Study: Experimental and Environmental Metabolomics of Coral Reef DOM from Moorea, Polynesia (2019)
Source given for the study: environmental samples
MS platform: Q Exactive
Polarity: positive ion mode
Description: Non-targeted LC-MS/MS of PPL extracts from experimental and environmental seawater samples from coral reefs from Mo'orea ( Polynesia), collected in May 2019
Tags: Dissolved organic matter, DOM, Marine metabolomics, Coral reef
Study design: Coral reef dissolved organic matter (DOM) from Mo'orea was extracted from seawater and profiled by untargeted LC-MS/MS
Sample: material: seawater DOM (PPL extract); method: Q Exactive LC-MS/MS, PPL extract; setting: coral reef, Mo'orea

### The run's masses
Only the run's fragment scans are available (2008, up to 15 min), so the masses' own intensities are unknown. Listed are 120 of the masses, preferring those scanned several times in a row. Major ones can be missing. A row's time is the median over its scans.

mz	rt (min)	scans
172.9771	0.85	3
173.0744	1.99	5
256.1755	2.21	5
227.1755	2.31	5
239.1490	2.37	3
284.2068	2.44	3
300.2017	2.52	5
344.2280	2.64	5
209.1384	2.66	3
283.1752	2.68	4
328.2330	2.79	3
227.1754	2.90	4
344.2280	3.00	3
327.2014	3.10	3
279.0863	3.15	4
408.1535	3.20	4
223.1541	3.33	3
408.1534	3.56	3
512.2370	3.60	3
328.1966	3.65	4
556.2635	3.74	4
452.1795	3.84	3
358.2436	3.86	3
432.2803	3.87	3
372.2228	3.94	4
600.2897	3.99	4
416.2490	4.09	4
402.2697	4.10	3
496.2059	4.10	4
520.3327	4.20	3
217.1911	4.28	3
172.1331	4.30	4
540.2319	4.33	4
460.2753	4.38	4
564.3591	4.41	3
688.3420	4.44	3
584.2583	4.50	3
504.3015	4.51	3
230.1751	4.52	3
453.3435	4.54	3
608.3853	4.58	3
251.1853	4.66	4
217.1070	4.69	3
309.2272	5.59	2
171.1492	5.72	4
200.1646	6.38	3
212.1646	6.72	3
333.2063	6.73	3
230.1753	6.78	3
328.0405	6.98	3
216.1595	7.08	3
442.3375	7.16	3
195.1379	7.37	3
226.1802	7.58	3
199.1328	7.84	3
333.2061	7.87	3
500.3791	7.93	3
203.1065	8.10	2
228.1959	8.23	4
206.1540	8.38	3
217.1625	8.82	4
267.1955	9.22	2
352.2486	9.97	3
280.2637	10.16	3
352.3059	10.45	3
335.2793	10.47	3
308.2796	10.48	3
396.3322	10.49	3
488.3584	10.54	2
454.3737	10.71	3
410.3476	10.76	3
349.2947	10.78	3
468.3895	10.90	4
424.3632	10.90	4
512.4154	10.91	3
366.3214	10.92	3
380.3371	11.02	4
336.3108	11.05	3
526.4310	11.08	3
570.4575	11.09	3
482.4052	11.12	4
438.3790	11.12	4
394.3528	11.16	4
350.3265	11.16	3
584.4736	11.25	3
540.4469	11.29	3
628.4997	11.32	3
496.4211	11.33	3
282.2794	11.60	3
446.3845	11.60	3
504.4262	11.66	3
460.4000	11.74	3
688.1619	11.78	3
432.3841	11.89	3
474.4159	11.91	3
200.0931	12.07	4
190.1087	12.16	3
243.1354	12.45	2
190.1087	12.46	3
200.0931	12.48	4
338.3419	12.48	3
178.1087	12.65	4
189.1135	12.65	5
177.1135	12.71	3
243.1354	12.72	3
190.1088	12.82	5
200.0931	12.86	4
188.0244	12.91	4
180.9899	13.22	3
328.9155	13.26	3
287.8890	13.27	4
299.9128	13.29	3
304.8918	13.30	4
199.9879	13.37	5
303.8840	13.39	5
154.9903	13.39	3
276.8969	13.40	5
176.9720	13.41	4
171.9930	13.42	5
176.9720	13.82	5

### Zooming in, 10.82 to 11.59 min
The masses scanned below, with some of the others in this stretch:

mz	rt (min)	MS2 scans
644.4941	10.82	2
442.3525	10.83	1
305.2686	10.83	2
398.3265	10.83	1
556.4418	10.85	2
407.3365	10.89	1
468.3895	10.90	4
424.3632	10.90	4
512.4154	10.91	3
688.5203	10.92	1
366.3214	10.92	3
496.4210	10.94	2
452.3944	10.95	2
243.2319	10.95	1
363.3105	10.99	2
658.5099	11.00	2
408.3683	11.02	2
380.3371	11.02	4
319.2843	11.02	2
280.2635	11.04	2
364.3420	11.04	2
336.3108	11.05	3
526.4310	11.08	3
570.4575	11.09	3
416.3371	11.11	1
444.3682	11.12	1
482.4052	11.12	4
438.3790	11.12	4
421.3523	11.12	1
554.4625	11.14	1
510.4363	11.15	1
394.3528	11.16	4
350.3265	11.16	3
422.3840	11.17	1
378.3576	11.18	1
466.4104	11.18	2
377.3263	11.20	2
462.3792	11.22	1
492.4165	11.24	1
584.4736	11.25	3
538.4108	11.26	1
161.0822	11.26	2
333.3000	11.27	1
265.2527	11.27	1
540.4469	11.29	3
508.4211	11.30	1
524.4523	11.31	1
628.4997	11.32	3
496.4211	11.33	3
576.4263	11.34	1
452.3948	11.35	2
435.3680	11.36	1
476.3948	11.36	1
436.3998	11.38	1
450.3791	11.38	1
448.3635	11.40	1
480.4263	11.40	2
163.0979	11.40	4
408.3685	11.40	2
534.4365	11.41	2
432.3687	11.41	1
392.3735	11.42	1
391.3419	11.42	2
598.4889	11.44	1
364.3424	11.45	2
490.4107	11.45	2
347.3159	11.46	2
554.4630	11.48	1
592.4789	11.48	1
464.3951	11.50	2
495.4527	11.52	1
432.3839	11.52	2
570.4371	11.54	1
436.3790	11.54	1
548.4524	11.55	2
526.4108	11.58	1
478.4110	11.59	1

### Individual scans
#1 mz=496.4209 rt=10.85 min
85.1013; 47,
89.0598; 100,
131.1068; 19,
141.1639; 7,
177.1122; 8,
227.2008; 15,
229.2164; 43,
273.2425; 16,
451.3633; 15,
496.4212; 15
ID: C26H58NO7+; most likely C26H54O7 as [M+NH4]+. No structure assigned. (p = 0.97). Likely class: Organooxygen compounds.
Fragment ions: 496.4212 C26H58NO7+ precursor | 451.3633 C24H51O7+ (C2H7N lost) | 229.2164 C14H29O2+ | 227.2008 C14H27O2+ | 141.1639 C10H21+ | 131.1068 C7H15O2+ | 85.1013 C6H13+

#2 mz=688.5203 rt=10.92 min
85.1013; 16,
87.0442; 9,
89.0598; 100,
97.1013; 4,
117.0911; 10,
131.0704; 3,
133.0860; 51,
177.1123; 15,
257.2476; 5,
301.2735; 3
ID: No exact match. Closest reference: Polidocanol, CCCCCCCCCCCCOCCOCCOCCOCCOCCOCCOCCOCCOCCO ([M+NH4]+ 600.4681), shifted by +88.0524 (+C4H8O2). Likely C34H70O12, observed as [M+NH4]+. The link is tentative.
Fragment ions: 301.2735 C18H37O3+ | 257.2476 C16H33O2+ | 177.1123 C8H17O4+ | 133.0860 C6H13O3+ | 131.0704 C6H11O3+ | 117.0911 C6H13O2+ | 97.1013 C7H13+ | 89.0598 C4H9O2+ | 87.0442 C4H7O2+ | 85.1013 C6H13+

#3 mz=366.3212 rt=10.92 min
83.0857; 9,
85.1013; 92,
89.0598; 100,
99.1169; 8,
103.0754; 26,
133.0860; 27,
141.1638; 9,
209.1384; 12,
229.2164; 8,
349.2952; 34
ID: C19H44NO5+; most likely C19H40O5 as [M+NH4]+. No structure assigned. (p = 0.99). Likely class: Organooxygen compounds.
Fragment ions: 349.2952 C19H41O5+ (NH3 lost) | 209.1384 C9H21O5+ (C10H23N lost) | 141.1638 C10H21+ | 103.0754 C5H11O2+ | 99.1169 C7H15+ | 85.1013 C6H13+ | 83.0857 C6H11+

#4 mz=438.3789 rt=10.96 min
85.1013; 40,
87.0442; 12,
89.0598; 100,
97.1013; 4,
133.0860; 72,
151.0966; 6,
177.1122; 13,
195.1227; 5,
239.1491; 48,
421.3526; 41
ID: C23H52NO6+; most likely C23H48O6 as [M+NH4]+. No structure assigned. (p = 0.99).
Fragment ions: 421.3526 C23H49O6+ (NH3 lost) | 239.1491 C10H23O6+ (C13H29N lost) | 195.1227 C8H19O5+ | 151.0966 C6H15O4+ | 97.1013 C7H13+ | 87.0442 C4H7O2+ | 85.1013 C6H13+

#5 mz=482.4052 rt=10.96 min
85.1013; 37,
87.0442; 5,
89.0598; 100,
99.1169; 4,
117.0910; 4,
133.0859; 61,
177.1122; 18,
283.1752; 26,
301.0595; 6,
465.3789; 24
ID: C25H56NO7+; most likely C25H52O7 as [M+NH4]+. No structure assigned. (p = 0.98). Likely class: Organooxygen compounds.
Fragment ions: 465.3789 C25H53O7+ (NH3 lost) | 283.1752 C12H27O7+ (C13H29N lost) | 87.0442 C4H7O2+ | 85.1013 C6H13+

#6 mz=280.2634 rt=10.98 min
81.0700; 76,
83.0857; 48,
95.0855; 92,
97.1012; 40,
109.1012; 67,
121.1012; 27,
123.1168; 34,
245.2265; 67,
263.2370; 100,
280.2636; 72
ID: Ion formula C18H34NO+; adduct and structure open. (p = 0.99). Likely class: Fatty Acyls.
Fragment ions: 280.2636 C18H34NO+ precursor | 263.2370 C18H31O+ (NH3 lost) | 245.2265 C18H29+ (H2O + NH3 lost) | 123.1168 C9H15+ (C9H19NO lost) | 121.1012 C9H13+ (C9H21NO lost) | 109.1012 C8H13+ (C10H21NO lost) | 97.1012 C7H13+ (C11H21NO lost) | 95.0855 C7H11+ (C11H23NO lost) | 83.0857 C6H11+ (C12H23NO lost) | 81.0700 C6H9+ (C12H25NO lost)

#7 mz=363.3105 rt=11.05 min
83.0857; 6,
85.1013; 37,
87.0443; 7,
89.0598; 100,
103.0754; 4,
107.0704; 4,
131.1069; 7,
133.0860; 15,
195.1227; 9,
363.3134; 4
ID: Ion formula C20H43O5+; adduct and structure open. (p = 1.00). Likely class: Organooxygen compounds.
Fragment ions: 363.3134 C20H43O5+ precursor | 195.1227 C8H19O5+ (C12H24 lost) | 131.1069 C7H15O2+ | 107.0704 C4H11O3+ | 103.0754 C5H11O2+ | 87.0443 C4H7O2+ | 85.1013 C6H13+ | 83.0857 C6H11+

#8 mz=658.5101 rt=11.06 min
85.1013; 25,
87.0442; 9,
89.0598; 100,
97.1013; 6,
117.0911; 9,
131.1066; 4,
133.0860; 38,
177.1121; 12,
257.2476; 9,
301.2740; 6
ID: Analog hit: Polidocanol | CCCCCCCCCCCCOCCOCCOCCOCCOCCOCCOCCOCCOCCO | [M+NH4]+ | delta +58.0419 | +C3H6O. That gives C33H68O11 ([M+NH4]+). The scaffold is a hypothesis.
Fragment ions: 301.2740 C18H37O3+ | 257.2476 C16H33O2+ | 177.1121 C8H17O4+ | 133.0860 C6H13O3+ | 131.1066 C7H15O2+ | 117.0911 C6H13O2+ | 97.1013 C7H13+ | 89.0598 C4H9O2+ | 87.0442 C4H7O2+ | 85.1013 C6H13+

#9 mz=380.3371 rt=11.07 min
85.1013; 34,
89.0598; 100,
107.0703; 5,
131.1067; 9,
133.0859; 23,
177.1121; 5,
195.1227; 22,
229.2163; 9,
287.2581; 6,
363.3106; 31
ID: 3,6,9,12-Tetraoxatetracosan-1-ol, CCCCCCCCCCCCOCCOCCOCCOCCO or a close isomer (C20H42O5, [M+NH4]+). (p = 0.91). Likely class: Organooxygen compounds.
Possible structures for C20H42O5 [M+NH4]+ (probability): 3,6,9,12-Tetraoxatetracosan-1-ol, CCCCCCCCCCCCOCCOCCOCCOCCO 0.32 | CCCCCCCCCCOCCOCCOCC(C)OCC(C)O (in silico) 0.07 | other 0.61
Fragment ions: 363.3106 C20H43O5+ (NH3 lost) | 287.2581 C17H35O3+ | 195.1227 C8H19O5+ (C12H27N lost) | 131.1067 C7H15O2+ | 107.0703 C4H11O3+ | 85.1013 C6H13+

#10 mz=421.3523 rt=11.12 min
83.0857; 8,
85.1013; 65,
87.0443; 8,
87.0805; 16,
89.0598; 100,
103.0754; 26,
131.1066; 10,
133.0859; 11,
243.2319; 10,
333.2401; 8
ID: Comes out with scan 4, and the two masses fit one molecule, C23H48O6, as [M+NH4]+ there and [M+H]+ here. The ion is then C23H49O6+.
Fragment ions: 243.2319 C15H31O2+ (C8H18O4 lost) | 131.1066 C7H15O2+ | 103.0754 C5H11O2+ | 87.0805 C5H11O+ | 87.0443 C4H7O2+ | 85.1013 C6H13+ | 83.0857 C6H11+

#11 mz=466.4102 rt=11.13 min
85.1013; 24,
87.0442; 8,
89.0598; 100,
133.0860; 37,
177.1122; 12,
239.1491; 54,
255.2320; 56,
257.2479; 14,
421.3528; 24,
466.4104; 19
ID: C25H56NO6+; most likely C25H52O6 as [M+NH4]+. No structure assigned. (p = 0.94). Likely class: Organooxygen compounds.
Possible structures for C25H52O6 [M+NH4]+ (probability): CCCCCCCCCCCCCCCOCCOCCOCCOCCOCCO 0.44 | other 0.56
Fragment ions: 466.4104 C25H56NO6+ precursor | 421.3528 C23H49O6+ (C2H7N lost) | 255.2320 C16H31O2+ | 239.1491 C10H23O6+ | 87.0442 C4H7O2+ | 85.1013 C6H13+

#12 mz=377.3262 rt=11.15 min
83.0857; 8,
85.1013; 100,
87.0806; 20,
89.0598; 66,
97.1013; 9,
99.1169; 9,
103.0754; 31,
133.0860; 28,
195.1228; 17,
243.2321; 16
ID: C21H45O5+; most likely C21H44O5 as [M+H]+. No structure assigned. (p = 0.99). Likely class: Organooxygen compounds.
Fragment ions: 243.2321 C15H31O2+ (C6H14O3 lost) | 195.1228 C8H19O5+ (C13H26 lost) | 103.0754 C5H11O2+ | 99.1169 C7H15+ | 97.1013 C7H13+ | 87.0806 C5H11O+ | 85.1013 C6H13+ | 83.0857 C6H11+

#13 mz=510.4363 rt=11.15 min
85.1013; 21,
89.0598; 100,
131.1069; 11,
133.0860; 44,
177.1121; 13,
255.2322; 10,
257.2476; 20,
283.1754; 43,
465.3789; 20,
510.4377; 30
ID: C27H60NO7+; most likely C27H56O7 as [M+NH4]+. No structure assigned. (p = 0.96).
Possible structures for C27H56O7 [M+NH4]+ (probability): CCCCCCCCCCCCCCCOCCOCCOCCOCCOCCOCCO 0.46 | other 0.54
Fragment ions: 510.4377 C27H60NO7+ precursor | 465.3789 C25H53O7+ (C2H7N lost) | 283.1754 C12H27O7+ | 257.2476 C16H33O2+ | 255.2322 C16H31O2+ | 131.1069 C7H15O2+ | 85.1013 C6H13+

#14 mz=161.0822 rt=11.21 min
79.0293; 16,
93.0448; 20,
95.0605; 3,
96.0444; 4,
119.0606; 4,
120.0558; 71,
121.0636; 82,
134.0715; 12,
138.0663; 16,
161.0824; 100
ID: Ion formula C8H9N4+; adduct and structure open. (p = 1.00).
Fragment ions: 161.0824 C8H9N4+ precursor | 134.0715 C7H8N3+ (HCN lost) | 121.0636 C6H7N3+• | 120.0558 C6H6N3+ (C2H3N lost) | 119.0606 C7H7N2+ (CH2N2 lost) | 95.0605 C5H7N2+ (C3H2N2 lost) | 93.0448 C5H5N2+ (C3H4N2 lost) | 79.0293 C4H3N2+ (C4H6N2 lost)

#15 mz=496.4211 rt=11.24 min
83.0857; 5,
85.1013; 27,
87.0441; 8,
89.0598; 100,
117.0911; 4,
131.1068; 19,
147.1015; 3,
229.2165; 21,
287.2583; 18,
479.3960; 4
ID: C26H58NO7+; most likely C26H54O7 as [M+NH4]+. No structure assigned. (p = 0.99). Likely class: Organooxygen compounds.
Fragment ions: 229.2165 C14H29O2+ | 131.1068 C7H15O2+ | 117.0911 C6H13O2+ | 87.0441 C4H7O2+ | 85.1013 C6H13+ | 83.0857 C6H11+

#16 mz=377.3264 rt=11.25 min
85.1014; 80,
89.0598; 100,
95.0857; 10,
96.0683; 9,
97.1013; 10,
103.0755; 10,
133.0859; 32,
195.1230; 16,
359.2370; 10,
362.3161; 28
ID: C21H45O5+; most likely C21H44O5 as [M+H]+. No structure assigned. (p = 0.98). Likely class: Organooxygen compounds.
Possible structures for C21H44O5 [M+H]+ (probability): 2-[2-[2-(2-tridecoxyethoxy)ethoxy]ethoxy]ethanol, CCCCCCCCCCCCCOCCOCCOCCOCCO 0.10 | other 0.90
Fragment ions: 195.1230 C8H19O5+ (C13H26 lost) | 103.0755 C5H11O2+ | 97.1013 C7H13+ | 95.0857 C7H11+ | 85.1014 C6H13+

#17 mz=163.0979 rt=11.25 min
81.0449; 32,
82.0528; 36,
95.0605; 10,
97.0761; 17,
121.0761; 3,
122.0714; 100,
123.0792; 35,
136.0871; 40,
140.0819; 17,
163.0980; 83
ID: Ion formula C8H11N4+; adduct and structure open. (p = 1.00).
Fragment ions: 163.0980 C8H11N4+ precursor | 136.0871 C7H10N3+ (HCN lost) | 123.0792 C6H9N3+• | 122.0714 C6H8N3+ (C2H3N lost) | 97.0761 C5H9N2+ (C3H2N2 lost) | 95.0605 C5H7N2+ (C3H4N2 lost) | 81.0449 C4H5N2+ (C4H6N2 lost)

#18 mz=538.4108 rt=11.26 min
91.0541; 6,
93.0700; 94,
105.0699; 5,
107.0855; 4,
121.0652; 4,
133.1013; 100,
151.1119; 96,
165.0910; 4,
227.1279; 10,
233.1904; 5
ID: Best ion formula, uncertain: C31H56NO6+. (p = 0.67).
Fragment ions: 233.1904 C16H25O+ | 227.1279 C12H19O4+ | 151.1119 C10H15O+ | 133.1013 C10H13+ | 121.0652 C8H9O+ | 105.0699 C8H9+ | 93.0700 C7H9+ | 91.0541 C7H7+

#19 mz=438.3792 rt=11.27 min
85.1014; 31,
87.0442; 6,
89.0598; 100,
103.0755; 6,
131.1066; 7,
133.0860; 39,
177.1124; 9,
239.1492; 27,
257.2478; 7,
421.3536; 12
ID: C23H52NO6+; most likely C23H48O6 as [M+NH4]+. No structure assigned. (p = 0.96). Likely class: Organooxygen compounds.
Fragment ions: 421.3536 C23H49O6+ (NH3 lost) | 239.1492 C10H23O6+ (C13H29N lost) | 131.1066 C7H15O2+ | 103.0755 C5H11O2+ | 87.0442 C4H7O2+ | 85.1014 C6H13+

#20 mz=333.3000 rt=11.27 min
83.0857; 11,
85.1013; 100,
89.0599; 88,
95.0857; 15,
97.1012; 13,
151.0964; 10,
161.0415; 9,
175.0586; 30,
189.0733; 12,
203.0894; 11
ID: C19H41O4+; most likely C19H40O4 as [M+H]+. No structure assigned. (p = 0.96). Likely class: Organooxygen compounds.
Possible structures for C19H40O4 [M+H]+ (probability): 2-[2-(2-tridecoxyethoxy)ethoxy]ethanol, CCCCCCCCCCCCCOCCOCCOCCO 0.22 | other 0.78
Fragment ions: 151.0964 C6H15O4+ (C13H26 lost) | 97.1012 C7H13+ | 95.0857 C7H11+ | 85.1013 C6H13+ | 83.0857 C6H11+

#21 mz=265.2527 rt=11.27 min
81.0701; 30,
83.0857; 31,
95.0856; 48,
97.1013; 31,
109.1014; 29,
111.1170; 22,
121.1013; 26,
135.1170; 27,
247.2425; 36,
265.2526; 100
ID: Ion formula C18H33O+; adduct and structure open. (p = 1.00). Likely class: Fatty Acyls.
Fragment ions: 265.2526 C18H33O+ precursor | 247.2425 C18H31+ (H2O lost) | 135.1170 C10H15+ (C8H18O lost) | 121.1013 C9H13+ (C9H20O lost) | 111.1170 C8H15+ (C10H18O lost) | 109.1014 C8H13+ (C10H20O lost) | 97.1013 C7H13+ (C11H20O lost) | 95.0856 C7H11+ (C11H22O lost) | 83.0857 C6H11+ (C12H22O lost) | 81.0701 C6H9+ (C12H24O lost)

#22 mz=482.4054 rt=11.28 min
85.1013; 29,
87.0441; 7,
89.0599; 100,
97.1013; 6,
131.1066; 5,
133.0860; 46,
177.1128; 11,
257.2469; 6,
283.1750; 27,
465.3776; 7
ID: C25H56NO7+; most likely C25H52O7 as [M+NH4]+. No structure assigned. (p = 0.96). Likely class: Organooxygen compounds.
Fragment ions: 465.3776 C25H53O7+ (NH3 lost) | 283.1750 C12H27O7+ (C13H29N lost) | 257.2469 C16H33O2+ | 131.1066 C7H15O2+ | 97.1013 C7H13+ | 87.0441 C4H7O2+ | 85.1013 C6H13+

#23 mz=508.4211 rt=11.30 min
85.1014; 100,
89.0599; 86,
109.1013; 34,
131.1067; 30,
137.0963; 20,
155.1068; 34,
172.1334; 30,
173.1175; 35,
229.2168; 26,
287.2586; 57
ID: Ion formula C27H58NO7+; adduct and structure open. (p = 0.96).
Fragment ions: 287.2586 C17H35O3+ | 229.2168 C14H29O2+ | 173.1175 C9H17O3+ | 172.1334 C9H18NO2+ | 155.1068 C9H15O2+ | 137.0963 C9H13O+ | 131.1067 C7H15O2+ | 109.1013 C8H13+ | 85.1014 C6H13+

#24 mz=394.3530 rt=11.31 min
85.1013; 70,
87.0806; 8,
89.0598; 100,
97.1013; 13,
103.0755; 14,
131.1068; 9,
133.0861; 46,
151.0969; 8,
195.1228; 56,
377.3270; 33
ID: Comes out with scan 12, and together they fit one molecule, C21H44O5, as [M+H]+ there and [M+NH4]+ here. That would make the ion C21H48NO5+.
Possible structures for C21H44O5 [M+NH4]+ (probability): 2-[2-[2-(2-tridecoxyethoxy)ethoxy]ethoxy]ethanol, CCCCCCCCCCCCCOCCOCCOCCOCCO 0.27 | CCCCCCCCCCCCOCCCOCCOCCOCCO (in silico) 0.04 | other 0.69
Fragment ions: 377.3270 C21H45O5+ (NH3 lost) | 195.1228 C8H19O5+ (C13H29N lost) | 151.0969 C6H15O4+ | 131.1068 C7H15O2+ | 103.0755 C5H11O2+ | 97.1013 C7H13+ | 87.0806 C5H11O+ | 85.1013 C6H13+

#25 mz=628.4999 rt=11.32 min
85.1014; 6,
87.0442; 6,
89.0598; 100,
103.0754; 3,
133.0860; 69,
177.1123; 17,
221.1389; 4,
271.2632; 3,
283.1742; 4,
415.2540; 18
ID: C32H70NO10+; most likely C32H66O10 as [M+NH4]+. No structure assigned. (p = 0.94). Likely class: Organooxygen compounds.
Possible structures for C32H66O10 [M+NH4]+ (probability): CCCCCCCCCCCCCCOCCOCCOCCOCCOCCOCCOCCOCCOCCO 0.50 | other 0.50
Fragment ions: 415.2540 C18H39O10+ | 221.1389 C10H21O5+ | 177.1123 C8H17O4+ | 133.0860 C6H13O3+ | 89.0598 C4H9O2+ | 87.0442 C4H7O2+ | 85.1014 C6H13+

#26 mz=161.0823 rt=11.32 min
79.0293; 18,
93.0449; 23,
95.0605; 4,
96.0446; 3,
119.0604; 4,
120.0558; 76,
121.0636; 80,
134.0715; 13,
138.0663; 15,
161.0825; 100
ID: Ion formula C8H9N4+; adduct and structure open. (p = 1.00).
Fragment ions: 161.0825 C8H9N4+ precursor | 134.0715 C7H8N3+ (HCN lost) | 121.0636 C6H7N3+• | 120.0558 C6H6N3+ (C2H3N lost) | 119.0604 C7H7N2+ (CH2N2 lost) | 95.0605 C5H7N2+ (C3H2N2 lost) | 93.0449 C5H5N2+ (C3H4N2 lost) | 79.0293 C4H3N2+ (C4H6N2 lost)

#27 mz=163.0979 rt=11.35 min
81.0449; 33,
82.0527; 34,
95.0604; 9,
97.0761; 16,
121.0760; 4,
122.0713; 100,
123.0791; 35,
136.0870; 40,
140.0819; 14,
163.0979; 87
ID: Ion formula C8H11N4+; adduct and structure open. (p = 1.00).
Fragment ions: 163.0979 C8H11N4+ precursor | 136.0870 C7H10N3+ (HCN lost) | 123.0791 C6H9N3+• | 122.0713 C6H8N3+ (C2H3N lost) | 97.0761 C5H9N2+ (C3H2N2 lost) | 95.0604 C5H7N2+ (C3H4N2 lost) | 81.0449 C4H5N2+ (C4H6N2 lost)

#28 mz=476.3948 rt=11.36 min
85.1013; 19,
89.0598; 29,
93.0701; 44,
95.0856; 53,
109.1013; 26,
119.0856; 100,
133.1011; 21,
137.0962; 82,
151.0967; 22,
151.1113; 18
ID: Ion formula C26H54NO6+; adduct and structure open. Another ion of the same compound would help confirm this. (p = 0.91).
Fragment ions: 151.1113 C10H15O+ | 151.0967 C6H15O4+ | 137.0962 C9H13O+ | 133.1011 C10H13+ | 119.0856 C9H11+ | 109.1013 C8H13+ | 95.0856 C7H11+ | 93.0701 C7H9+ | 85.1013 C6H13+

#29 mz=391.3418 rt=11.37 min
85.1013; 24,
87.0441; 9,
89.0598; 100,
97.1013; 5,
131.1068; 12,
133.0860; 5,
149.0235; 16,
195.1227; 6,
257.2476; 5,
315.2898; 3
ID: C22H47O5+; most likely C22H46O5 as [M+H]+. No structure assigned. (p = 0.99). Likely class: Organooxygen compounds.
Possible structures for C22H46O5 [M+H]+ (probability): CCCCCCCCCCCCOCCOCCOCC(C)OCC(C)O (in silico) 0.13 | CCCCCCCCCCCCOCC(C)OCC(C)OCCOCCO 0.11 | other 0.76
Fragment ions: 257.2476 C16H33O2+ (C6H14O3 lost) | 195.1227 C8H19O5+ (C14H28 lost) | 131.1068 C7H15O2+ | 97.1013 C7H13+ | 87.0441 C4H7O2+ | 85.1013 C6H13+

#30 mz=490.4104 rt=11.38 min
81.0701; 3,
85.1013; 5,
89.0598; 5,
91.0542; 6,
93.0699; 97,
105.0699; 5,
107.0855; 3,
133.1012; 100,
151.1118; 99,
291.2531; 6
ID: Ion formula C27H56NO6+; adduct and structure open. Another ion of the same compound would help confirm this. (p = 0.94).
Fragment ions: 291.2531 C16H35O4+ (C11H21NO2 lost) | 151.1118 C10H15O+ | 133.1012 C10H13+ | 105.0699 C8H9+ | 93.0699 C7H9+ | 91.0542 C7H7+ | 85.1013 C6H13+

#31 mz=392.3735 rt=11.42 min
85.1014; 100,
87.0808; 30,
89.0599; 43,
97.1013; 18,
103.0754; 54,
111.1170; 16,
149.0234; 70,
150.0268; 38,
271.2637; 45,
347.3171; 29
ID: C22H50NO4+; most likely C22H46O4 as [M+NH4]+. No structure assigned. (p = 0.90).
Fragment ions: 111.1170 C8H15+ | 103.0754 C5H11O2+ | 97.1013 C7H13+ | 87.0808 C5H11O+ | 85.1014 C6H13+

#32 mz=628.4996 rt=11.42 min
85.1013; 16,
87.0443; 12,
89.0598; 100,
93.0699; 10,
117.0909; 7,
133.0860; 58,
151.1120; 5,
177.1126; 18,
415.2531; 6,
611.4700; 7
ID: Level 3: related to the [M+NH4]+ ion of Polidocanol, CCCCCCCCCCCCOCCOCCOCCOCCOCCOCCOCCOCCOCCO, with +C2H4 (+28.0313 Da). So [M+NH4]+ of C32H66O10. The formula is firmer than the structure.
Fragment ions: 415.2531 C18H39O10+ | 177.1126 C8H17O4+ | 133.0860 C6H13O3+ | 117.0909 C6H13O2+ | 89.0598 C4H9O2+ | 87.0443 C4H7O2+ | 85.1013 C6H13+

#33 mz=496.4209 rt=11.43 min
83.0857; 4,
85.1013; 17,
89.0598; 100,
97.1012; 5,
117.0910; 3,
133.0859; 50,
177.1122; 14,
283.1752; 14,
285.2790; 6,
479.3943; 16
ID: C26H58NO7+; most likely C26H54O7 as [M+NH4]+. No structure assigned. (p = 1.00). Likely class: Organooxygen compounds.
Possible structures for C26H54O7 [M+NH4]+ (probability): 3,6,9,12,15,18-Hexaoxadotriacontan-1-ol, CCCCCCCCCCCCCCOCCOCCOCCOCCOCCOCCO 0.57 | other 0.43
Fragment ions: 479.3943 C26H55O7+ (NH3 lost) | 283.1752 C12H27O7+ | 97.1012 C7H13+ | 85.1013 C6H13+

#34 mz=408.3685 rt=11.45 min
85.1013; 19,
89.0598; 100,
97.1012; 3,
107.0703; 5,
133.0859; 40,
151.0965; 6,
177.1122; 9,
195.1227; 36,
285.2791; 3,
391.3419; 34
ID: Appears at about the same time as scan 29, and the two masses fit one molecule, C22H46O5, as [M+H]+ there and [M+NH4]+ here. Tentatively 2-[2-[2-(2-tetradecoxyethoxy)ethoxy]ethoxy]ethanol, CCCCCCCCCCCCCCOCCOCCOCCOCCO or a related isomer (C22H46O5, [M+NH4]+). (p = 0.69).
Fragment ions: 391.3419 C22H47O5+ (NH3 lost) | 195.1227 C8H19O5+ | 151.0965 C6H15O4+ | 107.0703 C4H11O3+ | 85.1013 C6H13+

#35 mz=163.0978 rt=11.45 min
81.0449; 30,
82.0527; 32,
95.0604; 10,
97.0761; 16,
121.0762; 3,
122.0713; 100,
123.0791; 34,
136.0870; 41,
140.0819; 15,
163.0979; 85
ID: Ion formula C8H11N4+; adduct and structure open. (p = 1.00).
Fragment ions: 163.0979 C8H11N4+ precursor | 136.0870 C7H10N3+ (HCN lost) | 123.0791 C6H9N3+• | 122.0713 C6H8N3+ (C2H3N lost) | 97.0761 C5H9N2+ (C3H2N2 lost) | 95.0604 C5H7N2+ (C3H4N2 lost) | 81.0449 C4H5N2+ (C4H6N2 lost)

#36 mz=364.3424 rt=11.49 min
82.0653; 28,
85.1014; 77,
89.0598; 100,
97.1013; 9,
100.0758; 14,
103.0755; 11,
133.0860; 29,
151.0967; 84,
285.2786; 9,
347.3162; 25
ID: Ion formula C20H46NO4+; adduct and structure open. (p = 1.00). Likely class: Organooxygen compounds.
Fragment ions: 347.3162 C20H43O4+ (NH3 lost) | 285.2786 C18H37O2+ | 151.0967 C6H15O4+ | 103.0755 C5H11O2+ | 97.1013 C7H13+ | 85.1014 C6H13+

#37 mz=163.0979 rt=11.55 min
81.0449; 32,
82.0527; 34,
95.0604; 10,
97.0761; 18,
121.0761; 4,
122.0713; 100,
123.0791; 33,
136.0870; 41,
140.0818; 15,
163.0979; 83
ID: Ion formula C8H11N4+; adduct and structure open. (p = 1.00).
Fragment ions: 163.0979 C8H11N4+ precursor | 136.0870 C7H10N3+ (HCN lost) | 123.0791 C6H9N3+• | 122.0713 C6H8N3+ (C2H3N lost) | 97.0761 C5H9N2+ (C3H2N2 lost) | 95.0604 C5H7N2+ (C3H4N2 lost) | 81.0449 C4H5N2+ (C4H6N2 lost)

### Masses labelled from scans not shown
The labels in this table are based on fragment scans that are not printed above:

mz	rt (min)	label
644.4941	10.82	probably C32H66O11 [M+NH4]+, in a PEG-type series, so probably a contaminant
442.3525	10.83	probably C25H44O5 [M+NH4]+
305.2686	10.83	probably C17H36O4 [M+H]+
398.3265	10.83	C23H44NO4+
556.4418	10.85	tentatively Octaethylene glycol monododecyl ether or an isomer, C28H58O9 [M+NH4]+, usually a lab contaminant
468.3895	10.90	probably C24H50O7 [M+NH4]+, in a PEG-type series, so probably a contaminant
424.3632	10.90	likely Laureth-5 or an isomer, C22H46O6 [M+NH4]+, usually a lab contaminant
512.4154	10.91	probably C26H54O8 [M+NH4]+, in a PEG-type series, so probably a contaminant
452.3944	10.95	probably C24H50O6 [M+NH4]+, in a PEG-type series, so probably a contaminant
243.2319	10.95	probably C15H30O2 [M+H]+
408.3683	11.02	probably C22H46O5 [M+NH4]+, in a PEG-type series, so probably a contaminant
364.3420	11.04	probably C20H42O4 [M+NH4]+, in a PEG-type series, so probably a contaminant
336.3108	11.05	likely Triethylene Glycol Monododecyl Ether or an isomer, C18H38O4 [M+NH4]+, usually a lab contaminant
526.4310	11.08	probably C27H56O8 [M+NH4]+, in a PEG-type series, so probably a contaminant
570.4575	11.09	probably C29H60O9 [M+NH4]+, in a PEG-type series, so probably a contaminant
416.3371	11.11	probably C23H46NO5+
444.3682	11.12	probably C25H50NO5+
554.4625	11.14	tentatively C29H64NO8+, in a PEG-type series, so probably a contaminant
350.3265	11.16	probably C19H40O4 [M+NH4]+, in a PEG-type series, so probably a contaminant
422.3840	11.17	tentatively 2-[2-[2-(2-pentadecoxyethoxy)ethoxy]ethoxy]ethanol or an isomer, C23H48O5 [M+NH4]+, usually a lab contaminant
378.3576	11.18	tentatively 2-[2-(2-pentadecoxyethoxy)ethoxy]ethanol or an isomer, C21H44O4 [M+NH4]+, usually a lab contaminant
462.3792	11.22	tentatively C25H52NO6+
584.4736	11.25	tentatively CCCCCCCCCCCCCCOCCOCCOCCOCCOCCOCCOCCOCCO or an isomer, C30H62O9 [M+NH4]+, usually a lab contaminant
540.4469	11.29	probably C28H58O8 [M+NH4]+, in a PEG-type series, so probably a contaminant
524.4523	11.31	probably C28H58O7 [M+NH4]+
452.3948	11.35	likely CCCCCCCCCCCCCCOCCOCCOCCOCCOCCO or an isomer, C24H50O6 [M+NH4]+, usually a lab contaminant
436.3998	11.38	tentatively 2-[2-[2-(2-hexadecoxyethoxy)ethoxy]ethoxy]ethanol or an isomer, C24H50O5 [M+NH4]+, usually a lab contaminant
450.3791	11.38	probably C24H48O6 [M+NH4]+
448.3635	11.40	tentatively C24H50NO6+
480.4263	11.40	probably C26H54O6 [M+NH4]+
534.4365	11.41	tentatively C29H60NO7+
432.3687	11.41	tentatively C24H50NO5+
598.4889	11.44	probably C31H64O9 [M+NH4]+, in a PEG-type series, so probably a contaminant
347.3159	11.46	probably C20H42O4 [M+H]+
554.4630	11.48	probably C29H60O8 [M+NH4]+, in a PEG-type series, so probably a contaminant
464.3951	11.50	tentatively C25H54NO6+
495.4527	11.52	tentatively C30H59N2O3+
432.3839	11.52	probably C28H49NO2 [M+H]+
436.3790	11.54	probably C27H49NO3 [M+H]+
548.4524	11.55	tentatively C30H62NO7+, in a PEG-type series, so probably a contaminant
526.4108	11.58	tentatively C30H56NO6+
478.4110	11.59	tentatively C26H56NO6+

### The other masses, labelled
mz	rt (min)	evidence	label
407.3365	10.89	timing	probably [M+H]+ of the molecule that gives 424.3632 (likely Laureth-5 or an isomer), usually a lab contaminant
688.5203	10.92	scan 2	probably C34H70O12 [M+NH4]+, in a PEG-type series, so probably a contaminant
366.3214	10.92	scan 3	probably C19H40O5 [M+NH4]+, in a PEG-type series, so probably a contaminant
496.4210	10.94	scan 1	probably C26H54O7 [M+NH4]+, in a PEG-type series, so probably a contaminant
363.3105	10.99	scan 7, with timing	probably [M+H]+ of the molecule that gives 380.3371 (3,6,9,12-Tetraoxatetracosan-1-ol or an isomer), usually a lab contaminant
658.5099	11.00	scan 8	probably C33H68O11 [M+NH4]+
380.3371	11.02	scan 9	3,6,9,12-Tetraoxatetracosan-1-ol or an isomer, C20H42O5 [M+NH4]+, usually a lab contaminant
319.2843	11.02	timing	probably [M+H]+ of the molecule that gives 336.3108 (likely Triethylene Glycol Monododecyl Ether or an isomer), usually a lab contaminant
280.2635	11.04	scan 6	C18H34NO+
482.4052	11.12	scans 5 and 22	probably C25H52O7 [M+NH4]+, in a PEG-type series, so probably a contaminant
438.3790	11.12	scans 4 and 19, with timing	probably [M+NH4]+ of the molecule that gives 421.3523 (C23H48O6)
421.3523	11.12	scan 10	probably C23H48O6 [M+H]+
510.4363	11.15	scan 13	probably C27H56O7 [M+NH4]+, in a PEG-type series, so probably a contaminant
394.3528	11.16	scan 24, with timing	probably [M+NH4]+ of the molecule that gives 377.3263 (C21H44O5)
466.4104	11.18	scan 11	probably C25H52O6 [M+NH4]+, in a PEG-type series, so probably a contaminant
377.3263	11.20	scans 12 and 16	probably C21H44O5 [M+H]+
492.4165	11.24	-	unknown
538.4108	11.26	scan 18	tentatively C31H56NO6+
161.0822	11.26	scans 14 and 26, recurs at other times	C8H9N4+ (perhaps background, or a peak's tail)
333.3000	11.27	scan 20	probably C19H40O4 [M+H]+
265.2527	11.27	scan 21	C18H33O+
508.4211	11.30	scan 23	C27H58NO7+
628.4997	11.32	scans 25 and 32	probably C32H66O10 [M+NH4]+, in a PEG-type series, so probably a contaminant
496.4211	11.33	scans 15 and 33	probably C26H54O7 [M+NH4]+, in a PEG-type series, so probably a contaminant
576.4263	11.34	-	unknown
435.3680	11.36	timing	probably [M+H]+ of the molecule that gives 452.3948 (likely CCCCCCCCCCCCCCOCCOCCOCCOCCOCCO or an isomer), usually a lab contaminant
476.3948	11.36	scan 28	probably C26H54NO6+
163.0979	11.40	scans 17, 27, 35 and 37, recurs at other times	C8H11N4+ (perhaps background, or a peak's tail)
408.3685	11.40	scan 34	tentatively 2-[2-[2-(2-tetradecoxyethoxy)ethoxy]ethoxy]ethanol or an isomer, C22H46O5 [M+NH4]+, usually a lab contaminant
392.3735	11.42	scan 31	probably C22H46O4 [M+NH4]+
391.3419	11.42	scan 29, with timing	probably [M+H]+ of the molecule that gives 408.3685 (C22H46O5), usually a lab contaminant
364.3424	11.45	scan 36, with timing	probably [M+NH4]+ of the molecule that gives 347.3159 (C20H42O4)
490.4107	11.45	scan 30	probably C27H56NO6+
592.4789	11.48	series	probably an ethoxylated polymer, in a series 44.026 Da apart in neutral mass
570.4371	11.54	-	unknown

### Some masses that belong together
- At 10.90 min, 2 masses probably come from one molecule, likely Laureth-5 or an isomer (C22H46O6), usually a lab contaminant: 424.3632 [M+NH4]+ and 407.3365 [M+H]+.
- At 11.02 min, 2 masses probably come from one molecule, 3,6,9,12-Tetraoxatetracosan-1-ol or an isomer (C20H42O5), usually a lab contaminant: 380.3371 [M+NH4]+ and 363.3105 [M+H]+.
- At 11.05 min, 2 masses probably come from one molecule, likely Triethylene Glycol Monododecyl Ether or an isomer (C18H38O4), usually a lab contaminant: 336.3108 [M+NH4]+ and 319.2843 [M+H]+.
- At 11.12 min, 2 masses probably come from one molecule, C23H48O6: 421.3523 [M+H]+ and 438.3790 [M+NH4]+.
- At 11.20 min, 2 masses probably come from one molecule, C21H44O5: 377.3263 [M+H]+ and 394.3528 [M+NH4]+.
- At 11.35 min, 2 masses probably come from one molecule, likely CCCCCCCCCCCCCCOCCOCCOCCOCCOCCO or an isomer (C24H50O6), usually a lab contaminant: 452.3948 [M+NH4]+ and 435.3680 [M+H]+.
- At 11.40 min, 2 masses probably come from one molecule, tentatively 2-[2-[2-(2-tetradecoxyethoxy)ethoxy]ethoxy]ethanol or an isomer (C22H46O5), usually a lab contaminant: 408.3685 [M+NH4]+ and 391.3419 [M+H]+.
- At 11.46 min, 2 masses probably come from one molecule, C20H42O4: 347.3159 [M+H]+ and 364.3424 [M+NH4]+.